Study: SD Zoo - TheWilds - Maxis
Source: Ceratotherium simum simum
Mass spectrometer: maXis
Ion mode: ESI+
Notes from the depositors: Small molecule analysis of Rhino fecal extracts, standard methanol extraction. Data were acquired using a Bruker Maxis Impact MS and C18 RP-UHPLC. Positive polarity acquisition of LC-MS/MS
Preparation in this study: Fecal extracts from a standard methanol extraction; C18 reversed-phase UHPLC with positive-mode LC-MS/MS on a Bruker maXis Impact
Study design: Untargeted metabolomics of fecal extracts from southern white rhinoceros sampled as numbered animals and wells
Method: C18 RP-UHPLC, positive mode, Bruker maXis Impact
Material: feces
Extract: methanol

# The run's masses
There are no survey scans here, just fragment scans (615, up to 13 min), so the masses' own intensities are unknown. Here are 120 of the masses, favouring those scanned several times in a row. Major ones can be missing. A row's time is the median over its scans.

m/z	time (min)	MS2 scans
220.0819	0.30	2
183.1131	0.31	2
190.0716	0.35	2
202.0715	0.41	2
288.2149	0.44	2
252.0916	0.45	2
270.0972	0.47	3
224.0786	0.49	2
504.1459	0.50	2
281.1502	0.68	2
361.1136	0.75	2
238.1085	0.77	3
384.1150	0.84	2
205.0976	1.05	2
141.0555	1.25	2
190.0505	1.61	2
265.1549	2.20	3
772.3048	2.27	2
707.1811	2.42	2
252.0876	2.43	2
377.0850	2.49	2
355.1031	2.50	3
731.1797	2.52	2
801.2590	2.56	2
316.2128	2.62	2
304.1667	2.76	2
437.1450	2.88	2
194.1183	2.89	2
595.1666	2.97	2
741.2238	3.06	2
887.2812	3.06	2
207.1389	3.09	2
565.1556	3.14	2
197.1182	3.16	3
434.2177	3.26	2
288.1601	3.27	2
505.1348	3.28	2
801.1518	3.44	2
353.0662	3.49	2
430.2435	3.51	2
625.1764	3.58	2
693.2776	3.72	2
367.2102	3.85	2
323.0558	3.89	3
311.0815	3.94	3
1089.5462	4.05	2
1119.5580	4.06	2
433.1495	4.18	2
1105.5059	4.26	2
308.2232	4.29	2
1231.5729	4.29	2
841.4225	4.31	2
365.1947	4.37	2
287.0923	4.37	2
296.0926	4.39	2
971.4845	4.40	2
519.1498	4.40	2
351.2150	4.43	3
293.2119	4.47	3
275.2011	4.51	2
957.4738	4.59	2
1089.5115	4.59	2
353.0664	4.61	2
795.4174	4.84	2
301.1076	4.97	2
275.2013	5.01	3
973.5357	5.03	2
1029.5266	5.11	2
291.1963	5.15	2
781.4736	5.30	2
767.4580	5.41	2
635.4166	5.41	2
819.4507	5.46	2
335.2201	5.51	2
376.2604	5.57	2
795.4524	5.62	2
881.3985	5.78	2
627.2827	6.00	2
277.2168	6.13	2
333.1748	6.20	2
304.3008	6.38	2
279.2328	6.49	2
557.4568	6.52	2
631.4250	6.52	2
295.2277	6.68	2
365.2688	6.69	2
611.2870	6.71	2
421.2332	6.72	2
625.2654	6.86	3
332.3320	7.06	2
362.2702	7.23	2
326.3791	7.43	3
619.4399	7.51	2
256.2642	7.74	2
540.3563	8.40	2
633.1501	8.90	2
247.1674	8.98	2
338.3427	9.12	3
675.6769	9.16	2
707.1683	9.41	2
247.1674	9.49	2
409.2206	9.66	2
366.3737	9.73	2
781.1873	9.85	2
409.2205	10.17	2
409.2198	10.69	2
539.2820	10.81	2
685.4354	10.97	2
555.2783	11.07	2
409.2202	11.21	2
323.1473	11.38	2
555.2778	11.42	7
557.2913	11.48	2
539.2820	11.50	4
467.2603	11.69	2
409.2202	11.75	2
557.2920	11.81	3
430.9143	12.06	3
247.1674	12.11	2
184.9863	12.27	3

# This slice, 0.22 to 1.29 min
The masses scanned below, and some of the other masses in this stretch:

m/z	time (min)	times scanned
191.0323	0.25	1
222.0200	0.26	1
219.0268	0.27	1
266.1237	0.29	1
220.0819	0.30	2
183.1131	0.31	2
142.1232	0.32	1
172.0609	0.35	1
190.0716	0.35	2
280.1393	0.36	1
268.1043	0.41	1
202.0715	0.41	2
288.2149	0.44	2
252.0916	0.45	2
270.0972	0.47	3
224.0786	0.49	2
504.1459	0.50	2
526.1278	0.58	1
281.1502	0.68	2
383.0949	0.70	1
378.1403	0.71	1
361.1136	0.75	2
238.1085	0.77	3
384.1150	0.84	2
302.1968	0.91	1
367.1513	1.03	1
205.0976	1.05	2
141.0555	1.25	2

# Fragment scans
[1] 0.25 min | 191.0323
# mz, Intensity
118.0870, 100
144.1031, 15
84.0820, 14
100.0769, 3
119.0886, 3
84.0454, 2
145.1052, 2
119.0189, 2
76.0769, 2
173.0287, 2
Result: Unknown.

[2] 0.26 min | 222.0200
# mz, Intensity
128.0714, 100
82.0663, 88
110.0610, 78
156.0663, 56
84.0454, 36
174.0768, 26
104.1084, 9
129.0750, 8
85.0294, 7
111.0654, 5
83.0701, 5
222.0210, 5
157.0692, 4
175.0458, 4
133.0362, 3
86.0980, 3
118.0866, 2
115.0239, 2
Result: Small ions: 85.0294 C4H5O2+, 84.0454 C4H6NO+.

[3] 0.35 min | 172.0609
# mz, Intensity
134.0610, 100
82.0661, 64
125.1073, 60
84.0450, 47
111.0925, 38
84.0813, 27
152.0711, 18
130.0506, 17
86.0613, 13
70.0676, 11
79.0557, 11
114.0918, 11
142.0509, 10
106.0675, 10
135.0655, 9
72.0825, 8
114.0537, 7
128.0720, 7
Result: C7H10NO4+; most likely C7H9NO4 as [M+H]+. No structure assigned.

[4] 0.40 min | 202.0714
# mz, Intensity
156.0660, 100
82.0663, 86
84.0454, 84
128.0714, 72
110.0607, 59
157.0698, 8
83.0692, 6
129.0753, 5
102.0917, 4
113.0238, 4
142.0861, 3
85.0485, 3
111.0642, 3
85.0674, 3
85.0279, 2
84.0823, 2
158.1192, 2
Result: Tentative composition C8H12NO5+.
Possible structures for C8H11NO5 [M+H]+ (probability): 1-(1-carboxyethyl)-5-oxopyrrolidine-2-carboxylic acid, CC(C(=O)O)N1C(=O)CCC1C(=O)O, p=16%; 1-(1-carboxyethyl)-5-oxopyrrolidine-3-carboxylic acid, CC(C(=O)O)N1CC(C(=O)O)CC1=O, p=8%; something else, p=76%
Annotated peaks: 82.0663 C5H8N+; 84.0454 C4H6NO+; 110.0607 C6H8NO+ (C2H4O4 lost); 128.0714 C6H10NO2+ (C2H2O3 lost); 156.0660 C7H10NO3+ (CH2O2 lost)

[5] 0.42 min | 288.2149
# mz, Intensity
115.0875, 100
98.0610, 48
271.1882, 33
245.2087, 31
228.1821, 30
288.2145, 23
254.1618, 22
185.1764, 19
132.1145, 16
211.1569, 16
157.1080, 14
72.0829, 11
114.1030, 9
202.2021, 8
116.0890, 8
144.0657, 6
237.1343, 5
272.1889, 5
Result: C11H26N7O2+; most likely C11H25N7O2 as [M+H]+. No structure assigned. Likely class: Carboxylic acids and derivatives.
Annotated peaks: 98.0610 C5H8NO+; 114.1030 C5H12N3+; 115.0875 C5H11N2O+; 132.1145 C5H14N3O+; 185.1764 C9H21N4+; 211.1569 C10H19N4O+ (CH7N3O lost); 228.1821 C10H22N5O+ (CH4N2O lost); 245.2087 C10H25N6O+ (HNCO lost); 271.1882 C11H23N6O2+ (NH3 lost); 288.2145 C11H26N7O2+ precursor

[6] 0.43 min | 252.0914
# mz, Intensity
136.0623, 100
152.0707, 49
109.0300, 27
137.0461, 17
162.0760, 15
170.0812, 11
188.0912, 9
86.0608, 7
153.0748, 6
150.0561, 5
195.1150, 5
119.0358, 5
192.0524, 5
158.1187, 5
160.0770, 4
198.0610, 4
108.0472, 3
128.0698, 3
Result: Small ions: 86.0608 C4H8NO+.

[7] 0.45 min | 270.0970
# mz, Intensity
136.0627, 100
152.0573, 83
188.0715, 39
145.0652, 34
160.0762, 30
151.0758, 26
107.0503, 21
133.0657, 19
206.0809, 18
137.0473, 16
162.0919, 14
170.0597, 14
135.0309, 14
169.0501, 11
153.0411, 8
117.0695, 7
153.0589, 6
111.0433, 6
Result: C12H16NO6+; most likely C12H15NO6 as [M+H]+. No structure assigned. This scan alone may not settle the call.
Possible structures for C12H15NO6 [M+H]+ (probability): NC(CC(O)(Cc1ccc(O)cc1)C(=O)O)C(=O)O, p=10%; something else, p=90%
Annotated peaks: 107.0503 C7H7O+; 133.0657 C9H9O+; 137.0473 C7H7NO2+•; 145.0652 C10H9O+; 151.0758 C9H11O2+; 153.0411 C4H9O6+; 160.0762 C10H10NO+; 162.0919 C10H12NO+; 169.0501 C8H9O4+; 188.0715 C11H10NO2+

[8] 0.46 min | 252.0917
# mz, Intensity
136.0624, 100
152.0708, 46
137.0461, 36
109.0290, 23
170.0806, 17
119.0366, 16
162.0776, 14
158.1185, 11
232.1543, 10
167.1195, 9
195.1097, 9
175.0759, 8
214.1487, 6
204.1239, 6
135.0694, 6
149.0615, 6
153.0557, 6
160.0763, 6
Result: Not annotated.

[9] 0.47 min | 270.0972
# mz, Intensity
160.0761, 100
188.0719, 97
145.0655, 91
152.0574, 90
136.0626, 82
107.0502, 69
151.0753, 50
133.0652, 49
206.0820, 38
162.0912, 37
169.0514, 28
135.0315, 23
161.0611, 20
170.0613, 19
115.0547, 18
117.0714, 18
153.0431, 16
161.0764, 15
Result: C12H16NO6+; most likely C12H15NO6 as [M+H]+. No structure assigned. This scan alone may not settle the call.
Possible structures for C12H15NO6 [M+H]+ (probability): NC(CC(O)(Cc1ccc(O)cc1)C(=O)O)C(=O)O, p=12%; something else, p=88%
Annotated peaks: 107.0502 C7H7O+; 115.0547 C9H7+; 117.0714 C9H9+; 133.0652 C9H9O+; 135.0315 C7H5NO2+•; 145.0655 C10H9O+; 153.0431 C7H7NO3+•; 160.0761 C10H10NO+; 161.0611 C10H9O2+; 169.0514 C8H9O4+; 170.0613 C11H8NO+; 188.0719 C11H10NO2+; 206.0820 C11H12NO3+ (CH2O2 + H2O lost)

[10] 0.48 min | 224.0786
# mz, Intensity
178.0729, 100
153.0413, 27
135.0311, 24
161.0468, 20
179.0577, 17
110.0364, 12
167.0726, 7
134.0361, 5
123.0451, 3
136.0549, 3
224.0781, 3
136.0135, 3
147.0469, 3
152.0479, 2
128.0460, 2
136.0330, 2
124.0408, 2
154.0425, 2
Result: C8H10N5O3+; most likely C8H9N5O3 as [M+H]+. No structure assigned.
Possible structures for C8H9N5O3 [M+H]+ (probability): 2-[(6-oxo-1,7-dihydropurin-2-yl)amino]propanoic acid, CC(Nc1nc2nc[nH]c2c(=O)[nH]1)C(=O)O, p=47%; N2-Carboxyethyl-guanine, O=C(O)CCNc1nc2nc[nH]c2c(=O)[nH]1, p=8%; something else, p=45%
Annotated peaks: 110.0364 C4H4N3O+; 134.0361 C6H4N3O+ (C2H6N2O2 lost); 135.0311 C5H3N4O+ (C3H7NO2 lost); 153.0413 C5H5N4O2+ (C3H5NO lost); 161.0468 C7H5N4O+ (CH5NO2 lost); 178.0729 C7H8N5O+ (CH2O2 lost); 179.0577 C7H7N4O2+ (CH3NO lost); 224.0781 C8H10N5O3+ precursor

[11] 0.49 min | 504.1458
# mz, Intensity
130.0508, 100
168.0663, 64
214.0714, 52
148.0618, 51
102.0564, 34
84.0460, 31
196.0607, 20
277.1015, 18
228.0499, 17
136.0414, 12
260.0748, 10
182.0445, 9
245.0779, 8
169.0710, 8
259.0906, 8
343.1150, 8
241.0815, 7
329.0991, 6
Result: C19H26N3O13+; most likely C19H25N3O13 as [M+H]+. No structure assigned.
Possible structures for C19H25N3O13 [M+H]+ (probability): O=C(O)C=CC(=O)NC(CCC(=O)NC(CCC(=O)NC(CCC(=O)O)C(=O)O)C(=O)O)C(=O)O (in silico), p=18%; something else, p=82%
Annotated peaks: 102.0564 C4H8NO2+; 130.0508 C5H8NO3+; 148.0618 C5H10NO4+; 168.0663 C8H10NO3+; 196.0607 C9H10NO4+; 214.0714 C9H12NO5+; 245.0779 C9H13N2O6+; 260.0748 C5H14N3O9+; 329.0991 C13H17N2O8+; 343.1150 C14H19N2O8+

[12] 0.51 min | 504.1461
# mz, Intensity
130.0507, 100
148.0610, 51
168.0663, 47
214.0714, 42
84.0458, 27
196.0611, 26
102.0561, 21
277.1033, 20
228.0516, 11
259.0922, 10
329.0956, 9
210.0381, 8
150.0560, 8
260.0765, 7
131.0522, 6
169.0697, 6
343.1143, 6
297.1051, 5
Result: C19H26N3O13+; most likely C19H25N3O13 as [M+H]+. No structure assigned.
Possible structures for C19H25N3O13 [M+H]+ (probability): O=C(O)C=CC(=O)NC(CCC(=O)NC(CCC(=O)NC(CCC(=O)O)C(=O)O)C(=O)O)C(=O)O (in silico), p=18%; something else, p=82%
Annotated peaks: 84.0458 C4H6NO+; 102.0561 C4H8NO2+; 130.0507 C5H8NO3+; 148.0610 C5H10NO4+; 150.0560 C8H8NO2+; 168.0663 C8H10NO3+; 196.0611 C9H10NO4+; 214.0714 C9H12NO5+; 228.0516 C9H10NO6+; 277.1033 C10H17N2O7+; 343.1143 C14H19N2O8+

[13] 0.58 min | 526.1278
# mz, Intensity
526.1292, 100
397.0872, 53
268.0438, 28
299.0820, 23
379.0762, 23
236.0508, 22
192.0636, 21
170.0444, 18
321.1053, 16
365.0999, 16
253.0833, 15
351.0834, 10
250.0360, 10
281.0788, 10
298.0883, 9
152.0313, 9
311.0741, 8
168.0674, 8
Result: C19H25N3NaO13+; most likely C19H25N3O13 as [M+Na]+. No structure assigned. Another ion of the same compound would help confirm this.
Annotated peaks: 168.0674 C8H10NO3+; 170.0444 C5H9NNaO4+; 250.0360 C11H8NO6+; 253.0833 C11H13N2O5+; 321.1053 C9H21O12+; 379.0762 C14H16N2NaO9+; 397.0872 C14H18N2NaO10+; 526.1292 C19H25N3NaO13+ precursor

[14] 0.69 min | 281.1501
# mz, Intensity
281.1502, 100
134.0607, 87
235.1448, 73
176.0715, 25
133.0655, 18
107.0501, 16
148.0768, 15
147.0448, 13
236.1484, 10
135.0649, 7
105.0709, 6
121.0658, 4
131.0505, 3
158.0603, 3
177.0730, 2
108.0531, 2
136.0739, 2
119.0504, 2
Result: Tentative composition C14H21N2O4+.
Possible structures for C14H20N2O4 [M+H]+ (probability): CCC(C)C(N=Cc1c(CO)cnc(C)c1O)C(=O)O, p=17%; Val-Tyr, CC(C)C(N)C(=O)NC(Cc1ccc(O)cc1)C(=O)O, p=3%; something else, p=80%
Annotated peaks: 105.0709 C8H9+; 107.0501 C7H7O+; 121.0658 C8H9O+; 133.0655 C9H9O+; 134.0607 C8H8NO+; 147.0448 C9H7O2+; 148.0768 C9H10NO+; 176.0715 C10H10NO2+; 235.1448 C13H19N2O2+ (CH2O2 lost); 281.1502 C14H21N2O4+ precursor

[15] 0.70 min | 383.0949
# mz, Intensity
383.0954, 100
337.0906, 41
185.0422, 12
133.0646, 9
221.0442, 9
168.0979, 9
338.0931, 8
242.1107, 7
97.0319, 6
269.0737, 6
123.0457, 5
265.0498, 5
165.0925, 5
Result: The ion is C15H20NaO10+. Another ion of the same compound would help confirm this.
Annotated peaks: 123.0457 C7H7O2+; 165.0925 C10H13O2+; 221.0442 C9H10NaO5+; 337.0906 C14H18NaO8+ (CH2O2 lost); 383.0954 C15H20NaO10+ precursor

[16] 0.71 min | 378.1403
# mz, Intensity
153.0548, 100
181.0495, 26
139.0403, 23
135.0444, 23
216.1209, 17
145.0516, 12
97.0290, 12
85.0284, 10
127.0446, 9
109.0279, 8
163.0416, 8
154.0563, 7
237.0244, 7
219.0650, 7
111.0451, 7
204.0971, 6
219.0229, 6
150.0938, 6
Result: C15H24NO10+; most likely C15H20O10 as [M+NH4]+. No structure assigned.
Annotated peaks: 85.0284 C4H5O2+; 97.0290 C5H5O2+; 111.0451 C6H7O2+; 135.0444 C8H7O2+; 139.0403 C7H7O3+; 153.0548 C8H9O3+; 237.0244 C7H9O9+

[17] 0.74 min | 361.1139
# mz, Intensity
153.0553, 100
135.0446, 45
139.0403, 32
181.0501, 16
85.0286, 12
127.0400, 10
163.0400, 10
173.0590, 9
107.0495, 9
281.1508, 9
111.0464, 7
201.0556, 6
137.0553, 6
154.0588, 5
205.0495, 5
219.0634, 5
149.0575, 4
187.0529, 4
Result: Comes out with scan 16, and together they fit one molecule, C15H20O10, as [M+NH4]+ there and [M+H]+ here. So this ion is probably C15H21O10+.
Annotated peaks: 85.0286 C4H5O2+; 107.0495 C7H7O+; 127.0400 C6H7O3+; 135.0446 C8H7O2+; 139.0403 C7H7O3+; 153.0553 C8H9O3+; 163.0400 C9H7O3+; 181.0501 C9H9O4+; 201.0556 C12H9O3+

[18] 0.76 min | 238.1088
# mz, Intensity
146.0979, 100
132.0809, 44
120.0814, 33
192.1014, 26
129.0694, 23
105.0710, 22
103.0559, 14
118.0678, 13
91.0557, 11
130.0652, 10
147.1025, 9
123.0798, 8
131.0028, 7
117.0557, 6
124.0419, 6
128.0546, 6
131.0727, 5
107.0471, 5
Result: Tentative composition C12H16NO4+.
Annotated peaks: 91.0557 C7H7+; 105.0710 C8H9+; 117.0557 C5H9O3+; 120.0814 C8H10N+; 130.0652 C9H8N+; 132.0809 C9H10N+; 146.0979 C10H12N+ (C2H4O4 lost)

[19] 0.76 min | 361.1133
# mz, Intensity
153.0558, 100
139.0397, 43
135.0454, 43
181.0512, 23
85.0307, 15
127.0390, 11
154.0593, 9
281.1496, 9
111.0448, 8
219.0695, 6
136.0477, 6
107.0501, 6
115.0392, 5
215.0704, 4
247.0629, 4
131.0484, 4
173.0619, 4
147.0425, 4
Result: Elutes with scan 16, and together they fit one molecule, C15H20O10, as [M+NH4]+ there and [M+H]+ here. So this ion is probably C15H21O10+.
Annotated peaks: 107.0501 C7H7O+; 111.0448 C6H7O2+; 115.0392 C5H7O3+; 127.0390 C6H7O3+; 135.0454 C8H7O2+; 139.0397 C7H7O3+; 153.0558 C8H9O3+; 181.0512 C9H9O4+; 247.0629 C13H11O5+

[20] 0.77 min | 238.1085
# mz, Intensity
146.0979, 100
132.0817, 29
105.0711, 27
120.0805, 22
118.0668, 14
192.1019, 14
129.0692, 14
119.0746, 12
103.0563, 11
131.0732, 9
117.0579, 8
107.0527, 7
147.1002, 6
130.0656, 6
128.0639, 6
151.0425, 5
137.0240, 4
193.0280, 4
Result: [M+H]+ of C12H15NO4; a weak lead is 1-carboxyethylphenylalanine, CC(NC(Cc1ccccc1)C(=O)O)C(=O)O or something close to it.
Possible structures for C12H15NO4 [M+H]+ (probability): 1-carboxyethylphenylalanine, CC(NC(Cc1ccccc1)C(=O)O)C(=O)O, p=27%; something else, p=73%
Annotated peaks: 105.0711 C8H9+; 118.0668 C8H8N+; 119.0746 C8H9N+•; 130.0656 C9H8N+; 132.0817 C9H10N+; 137.0240 C7H5O3+; 146.0979 C10H12N+ (C2H4O4 lost)

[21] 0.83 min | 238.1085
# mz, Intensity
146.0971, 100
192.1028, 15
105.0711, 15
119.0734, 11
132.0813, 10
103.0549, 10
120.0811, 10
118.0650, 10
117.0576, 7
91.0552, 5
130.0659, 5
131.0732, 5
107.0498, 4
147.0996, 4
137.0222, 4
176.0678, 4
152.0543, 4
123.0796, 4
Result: [M+H]+ of C12H15NO4; a weak lead is 1-carboxyethylphenylalanine, CC(NC(Cc1ccccc1)C(=O)O)C(=O)O or something close to it. Likely class: Carboxylic acids and derivatives.
Possible structures for C12H15NO4 [M+H]+ (probability): 1-carboxyethylphenylalanine, CC(NC(Cc1ccccc1)C(=O)O)C(=O)O, p=27%; something else, p=73%
Annotated peaks: 91.0552 C7H7+; 103.0549 C8H7+; 105.0711 C8H9+; 107.0498 C7H7O+; 118.0650 C8H8N+; 119.0734 C8H9N+•; 120.0811 C8H10N+; 130.0659 C9H8N+; 132.0813 C9H10N+; 146.0971 C10H12N+ (C2H4O4 lost); 192.1028 C11H14NO2+ (CH2O2 lost)

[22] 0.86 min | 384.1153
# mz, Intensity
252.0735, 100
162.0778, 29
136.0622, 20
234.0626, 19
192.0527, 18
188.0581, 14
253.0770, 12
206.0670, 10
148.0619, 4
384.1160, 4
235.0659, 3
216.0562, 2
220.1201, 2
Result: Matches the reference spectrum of S-N6-succinyladenosine. Formula C14H17N5O8, ion [M+H]+, structure O=C(O)CC(Nc1ncnc2c1ncn2C1OC(CO)C(O)C1O)C(=O)O.
Annotated peaks: 188.0581 C8H6N5O+; 192.0527 C7H6N5O2+; 206.0670 C7H12NO6+; 384.1160 C14H18N5O8+ precursor

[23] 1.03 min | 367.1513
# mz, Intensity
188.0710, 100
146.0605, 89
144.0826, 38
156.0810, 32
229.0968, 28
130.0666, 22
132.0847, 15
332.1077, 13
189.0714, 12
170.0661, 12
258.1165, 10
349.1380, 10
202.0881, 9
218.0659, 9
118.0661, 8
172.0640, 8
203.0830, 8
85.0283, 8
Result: Formula C17H22N2O7, ion [M+H]+. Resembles 1-beta-D-Glucopyranosyl-L-tryptophan (NC(Cc1cn(C2OC(CO)C(O)C(O)C2O)c2ccccc12)C(=O)O) but not peak for peak; possibly an isomer.
Annotated peaks: 85.0283 C4H5O2+; 118.0661 C8H8N+; 130.0666 C9H8N+; 144.0826 C10H10N+; 146.0605 C9H8NO+; 156.0810 C11H10N+; 188.0710 C11H10NO2+; 229.0968 C10H15NO5+•

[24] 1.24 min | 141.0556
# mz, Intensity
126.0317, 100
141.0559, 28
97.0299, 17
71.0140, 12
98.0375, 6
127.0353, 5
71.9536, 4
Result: C7H9O3+; most likely C7H8O3 as [M+H]+. No structure assigned.
Possible structures for C7H8O3 [M+H]+ (probability): Ethyl maltol, CCc1occc(=O)c1O, p=47%; 3-Methoxy-2-methyl-4H-pyran-4-one, COc1c(C)occc1=O, p=14%; 3-ethyl-5-hydroxypyran-4-one, CCc1cocc(O)c1=O, p=10%; something else, p=29%
Annotated peaks: 71.0140 C3H3O2+ (C4H6O lost); 97.0299 C5H5O2+ (C2H4O lost); 126.0317 C6H6O3+•; 141.0559 C7H9O3+ precursor

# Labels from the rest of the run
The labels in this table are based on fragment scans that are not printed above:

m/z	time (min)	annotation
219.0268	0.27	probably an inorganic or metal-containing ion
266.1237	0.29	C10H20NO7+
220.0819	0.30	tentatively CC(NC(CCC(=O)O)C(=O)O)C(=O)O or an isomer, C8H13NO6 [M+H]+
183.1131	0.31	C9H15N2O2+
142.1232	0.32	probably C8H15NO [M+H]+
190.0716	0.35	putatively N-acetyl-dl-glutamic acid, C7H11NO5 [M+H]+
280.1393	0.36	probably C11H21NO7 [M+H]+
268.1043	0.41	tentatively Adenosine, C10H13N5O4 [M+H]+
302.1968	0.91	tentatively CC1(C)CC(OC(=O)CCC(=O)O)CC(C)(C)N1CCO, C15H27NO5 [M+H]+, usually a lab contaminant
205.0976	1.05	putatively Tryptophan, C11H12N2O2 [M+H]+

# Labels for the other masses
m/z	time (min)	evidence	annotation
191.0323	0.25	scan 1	unassigned
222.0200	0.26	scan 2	unassigned
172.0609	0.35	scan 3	probably C7H9NO4 [M+H]+
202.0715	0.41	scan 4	tentatively C8H12NO5+
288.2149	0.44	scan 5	probably C11H25N7O2 [M+H]+
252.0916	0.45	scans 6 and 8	unassigned
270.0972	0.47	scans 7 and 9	probably C12H15NO6 [M+H]+
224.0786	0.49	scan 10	probably C8H9N5O3 [M+H]+
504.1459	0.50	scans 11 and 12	probably C19H25N3O13 [M+H]+
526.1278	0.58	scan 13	probably C19H25N3O13 [M+Na]+
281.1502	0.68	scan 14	tentatively C14H21N2O4+
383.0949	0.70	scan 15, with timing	probably [M+Na]+ of the molecule that gives 361.1136 (C15H20O10)
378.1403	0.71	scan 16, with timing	probably [M+NH4]+ of the molecule that gives 361.1136 (C15H20O10)
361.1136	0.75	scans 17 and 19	probably C15H20O10 [M+H]+
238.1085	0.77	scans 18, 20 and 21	tentatively 1-carboxyethylphenylalanine or an isomer, C12H15NO4 [M+H]+
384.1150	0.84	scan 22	putatively S-N6-succinyladenosine, C14H17N5O8 [M+H]+
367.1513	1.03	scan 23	tentatively 1-beta-D-Glucopyranosyl-L-tryptophan or an isomer, C17H22N2O7 [M+H]+
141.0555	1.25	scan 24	probably C7H8O3 [M+H]+

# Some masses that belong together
- At 0.75 min, 3 masses probably come from one molecule, C15H20O10: 361.1136 [M+H]+, 383.0949 [M+Na]+ and 378.1403 [M+NH4]+.